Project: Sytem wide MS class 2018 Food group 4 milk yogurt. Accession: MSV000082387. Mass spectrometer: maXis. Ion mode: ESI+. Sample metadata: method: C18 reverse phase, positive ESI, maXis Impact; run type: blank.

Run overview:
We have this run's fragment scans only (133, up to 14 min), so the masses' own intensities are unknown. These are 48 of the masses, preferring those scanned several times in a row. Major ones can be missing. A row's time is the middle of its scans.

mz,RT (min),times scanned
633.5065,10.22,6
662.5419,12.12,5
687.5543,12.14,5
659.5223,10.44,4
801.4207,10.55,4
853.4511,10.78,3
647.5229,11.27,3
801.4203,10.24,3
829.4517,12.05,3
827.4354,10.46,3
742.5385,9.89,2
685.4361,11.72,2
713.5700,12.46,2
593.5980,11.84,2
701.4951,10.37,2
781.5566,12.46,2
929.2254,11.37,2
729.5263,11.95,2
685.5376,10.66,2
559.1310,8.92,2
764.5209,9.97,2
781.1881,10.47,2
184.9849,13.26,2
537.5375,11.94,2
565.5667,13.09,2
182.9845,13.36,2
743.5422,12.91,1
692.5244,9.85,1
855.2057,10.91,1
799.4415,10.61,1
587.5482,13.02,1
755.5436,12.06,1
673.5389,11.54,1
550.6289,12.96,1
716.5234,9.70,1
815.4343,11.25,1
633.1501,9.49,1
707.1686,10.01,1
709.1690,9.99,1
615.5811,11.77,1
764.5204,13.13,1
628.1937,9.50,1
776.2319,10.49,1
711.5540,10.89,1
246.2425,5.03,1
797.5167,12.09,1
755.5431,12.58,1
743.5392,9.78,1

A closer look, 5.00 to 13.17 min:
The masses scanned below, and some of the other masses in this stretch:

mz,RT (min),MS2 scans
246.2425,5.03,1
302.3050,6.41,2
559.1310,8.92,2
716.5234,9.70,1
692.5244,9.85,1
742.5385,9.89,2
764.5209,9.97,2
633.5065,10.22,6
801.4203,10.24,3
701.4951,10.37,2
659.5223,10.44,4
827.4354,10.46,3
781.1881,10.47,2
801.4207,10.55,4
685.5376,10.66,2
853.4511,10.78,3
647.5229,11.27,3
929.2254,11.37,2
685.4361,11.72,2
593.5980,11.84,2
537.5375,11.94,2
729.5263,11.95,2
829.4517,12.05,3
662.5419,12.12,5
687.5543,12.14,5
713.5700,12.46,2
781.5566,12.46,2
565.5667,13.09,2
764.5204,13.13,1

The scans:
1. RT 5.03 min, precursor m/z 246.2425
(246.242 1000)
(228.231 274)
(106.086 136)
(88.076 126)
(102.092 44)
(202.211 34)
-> Composition C14H32NO2+; not identified further.
Annotated peaks: 228.231: C14H30NO+; 246.242: C14H32NO2+ precursor

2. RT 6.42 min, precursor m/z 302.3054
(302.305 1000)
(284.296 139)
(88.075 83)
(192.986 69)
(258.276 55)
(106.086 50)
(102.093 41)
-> Composition C18H40NO2+; not identified further.
Annotated peaks: 88.075: C4H10NO+; 106.086: C4H12NO2+; 284.296: C18H38NO+; 302.305: C18H40NO2+ precursor

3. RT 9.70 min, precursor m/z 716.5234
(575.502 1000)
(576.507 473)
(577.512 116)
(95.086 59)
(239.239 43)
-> [M+H]+ of PE 34:2, C39H74NO8P (rule-based lipid annotation).
Annotated peaks: 95.086: C7H11+; 575.502: C37H67O4+

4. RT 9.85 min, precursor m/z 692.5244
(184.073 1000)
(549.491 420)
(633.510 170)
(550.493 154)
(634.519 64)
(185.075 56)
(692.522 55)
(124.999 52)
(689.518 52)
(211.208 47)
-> Level 3: PC 29:0 | C37H74NO8P | [M+H]+. Sum composition; the individual chains are not resolved.
Annotated peaks: 124.999: C2H6O4P+; 184.073: C5H15NO4P+; 634.519: C35H73NO6P+; 692.522: C37H75NO8P+ precursor

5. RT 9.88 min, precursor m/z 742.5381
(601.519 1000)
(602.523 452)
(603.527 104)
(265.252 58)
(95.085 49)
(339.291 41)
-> PE 36:3, C41H76NO8P, [M+H]+; phosphatidylethanolamine by its class-specific fragments.
Annotated peaks: 265.252: C18H33O+; 339.291: C21H39O3+; 601.519: C39H69O4+

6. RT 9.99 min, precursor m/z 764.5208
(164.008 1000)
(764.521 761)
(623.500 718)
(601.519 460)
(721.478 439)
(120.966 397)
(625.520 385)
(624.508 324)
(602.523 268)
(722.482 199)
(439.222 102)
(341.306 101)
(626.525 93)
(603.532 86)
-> Elutes with scan 5, and the two masses fit one molecule, C41H76NO8P, as [M+H]+ there and [M+Na]+ here. The ion is then C41H76NNaO8P+.
Annotated peaks: 164.008: C2H8NNaO4P+; 341.306: C21H41O3+; 439.222: C21H37NaO6P+; 623.500: C39H68NaO4+; 624.508: C35H72NNaO4P+; 721.478: C39H71NaO8P+; 764.521: C41H76NNaO8P+ precursor

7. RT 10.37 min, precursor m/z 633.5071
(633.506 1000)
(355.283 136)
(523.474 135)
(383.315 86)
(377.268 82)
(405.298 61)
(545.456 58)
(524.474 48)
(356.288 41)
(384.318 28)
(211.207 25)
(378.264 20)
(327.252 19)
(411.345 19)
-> Ion C37H70NaO6+, likely [M+Na]+ of C37H70O6; structure open. Class: Glycerolipids.
Annotated peaks: 377.268: C21H38NaO4+; 405.298: C23H42NaO4+; 411.345: C23H48NaO4+; 523.474: C33H63O4+; 633.506: C37H70NaO6+ precursor

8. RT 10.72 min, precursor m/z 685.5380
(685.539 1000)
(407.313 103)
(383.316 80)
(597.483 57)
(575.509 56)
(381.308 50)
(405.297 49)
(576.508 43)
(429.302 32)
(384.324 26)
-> Best ion formula, uncertain: C41H74NaO6+.
Annotated peaks: 383.316: C23H43O4+; 405.297: C23H42NaO4+; 407.313: C23H44NaO4+; 597.483: C37H66NaO4+; 685.539: C41H74NaO6+ precursor

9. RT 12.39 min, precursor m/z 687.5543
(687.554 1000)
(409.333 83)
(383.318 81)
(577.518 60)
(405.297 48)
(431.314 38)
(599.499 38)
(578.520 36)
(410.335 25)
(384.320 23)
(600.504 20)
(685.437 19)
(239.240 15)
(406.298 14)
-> Ion C41H76NaO6+, likely [M+Na]+ of C41H76O6; structure open. Class: Glycerolipids.
Annotated peaks: 405.297: C23H42NaO4+; 409.333: C25H45O4+; 431.314: C25H44NaO4+; 599.499: C37H68NaO4+; 687.554: C41H76NaO6+ precursor

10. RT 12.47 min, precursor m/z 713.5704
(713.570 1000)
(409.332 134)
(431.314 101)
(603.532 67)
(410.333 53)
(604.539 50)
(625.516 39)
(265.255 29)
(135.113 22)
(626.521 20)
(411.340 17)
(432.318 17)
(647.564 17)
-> Ion C43H78NaO6+, likely [M+Na]+ of C43H78O6; structure open.
Annotated peaks: 409.332: C25H45O4+; 603.532: C37H72NaO4+; 647.564: C41H75O5+; 713.570: C43H78NaO6+ precursor

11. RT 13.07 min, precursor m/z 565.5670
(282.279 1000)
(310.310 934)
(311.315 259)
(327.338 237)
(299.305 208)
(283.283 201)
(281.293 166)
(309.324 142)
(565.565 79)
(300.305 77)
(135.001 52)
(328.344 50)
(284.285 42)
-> Ion C36H73N2O2+, likely [M+H]+ of C36H72N2O2; structure open.
Structure candidates for C36H72N2O2 [M+H]+, most likely first: N-[2-(hexadecanoylamino)ethyl]octadecanamide, CCCCCCCCCCCCCCCCCC(=O)NCCNC(=O)CCCCCCCCCCCCCCC 0.59; other 0.41
Annotated peaks: 282.279: C18H36NO+; 299.305: C18H39N2O+; 310.310: C20H40NO+; 327.338: C20H43N2O+; 565.565: C36H73N2O2+ precursor

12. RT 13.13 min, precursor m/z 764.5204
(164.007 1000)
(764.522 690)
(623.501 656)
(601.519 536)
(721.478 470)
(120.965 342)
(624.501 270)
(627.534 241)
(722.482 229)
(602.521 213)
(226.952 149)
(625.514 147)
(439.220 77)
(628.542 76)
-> Ion C41H76NNaO8P+, likely [M+Na]+ of C41H76NO8P; structure open. Class: Glycerophospholipids.
Annotated peaks: 164.007: C6H5NaO4+•; 623.501: C39H68NaO4+; 627.534: C39H72NaO4+; 721.478: C39H71NaO8P+; 764.522: C41H76NNaO8P+ precursor

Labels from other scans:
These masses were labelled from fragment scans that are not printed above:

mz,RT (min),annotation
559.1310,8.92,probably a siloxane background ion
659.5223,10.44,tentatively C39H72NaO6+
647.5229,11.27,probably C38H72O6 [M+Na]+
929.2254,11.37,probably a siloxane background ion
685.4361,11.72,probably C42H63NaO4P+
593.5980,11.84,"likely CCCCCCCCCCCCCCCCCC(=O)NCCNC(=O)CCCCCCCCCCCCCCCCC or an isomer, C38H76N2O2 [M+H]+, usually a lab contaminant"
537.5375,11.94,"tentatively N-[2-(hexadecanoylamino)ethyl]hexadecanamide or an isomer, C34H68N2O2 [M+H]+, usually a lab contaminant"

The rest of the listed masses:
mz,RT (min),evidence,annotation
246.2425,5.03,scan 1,C14H32NO2+
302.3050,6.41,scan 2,C18H40NO2+
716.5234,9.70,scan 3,"PE 34:2, C39H74NO8P [M+H]+"
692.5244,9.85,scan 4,"PC 29:0, C37H74NO8P [M+H]+"
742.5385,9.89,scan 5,"PE 36:3, C41H76NO8P [M+H]+"
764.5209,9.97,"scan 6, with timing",probably [M+Na]+ of the molecule that gives 742.5385 (PE 36:3)
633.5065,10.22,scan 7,probably C37H70O6 [M+Na]+
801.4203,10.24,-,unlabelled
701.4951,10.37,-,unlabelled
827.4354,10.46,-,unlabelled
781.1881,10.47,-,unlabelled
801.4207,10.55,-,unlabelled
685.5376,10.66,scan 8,tentatively C41H74NaO6+
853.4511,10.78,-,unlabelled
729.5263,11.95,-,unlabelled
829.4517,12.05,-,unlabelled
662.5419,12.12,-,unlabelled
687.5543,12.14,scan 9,probably C41H76O6 [M+Na]+
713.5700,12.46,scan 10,probably C43H78O6 [M+Na]+
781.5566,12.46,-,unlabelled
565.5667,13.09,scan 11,probably C36H72N2O2 [M+H]+
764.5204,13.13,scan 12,probably C41H76NO8P [M+Na]+

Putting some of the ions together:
- At 9.89 min, 2 masses probably come from one molecule, PE 36:3 (C41H76NO8P): 742.5385 [M+H]+ and 764.5209 [M+Na]+.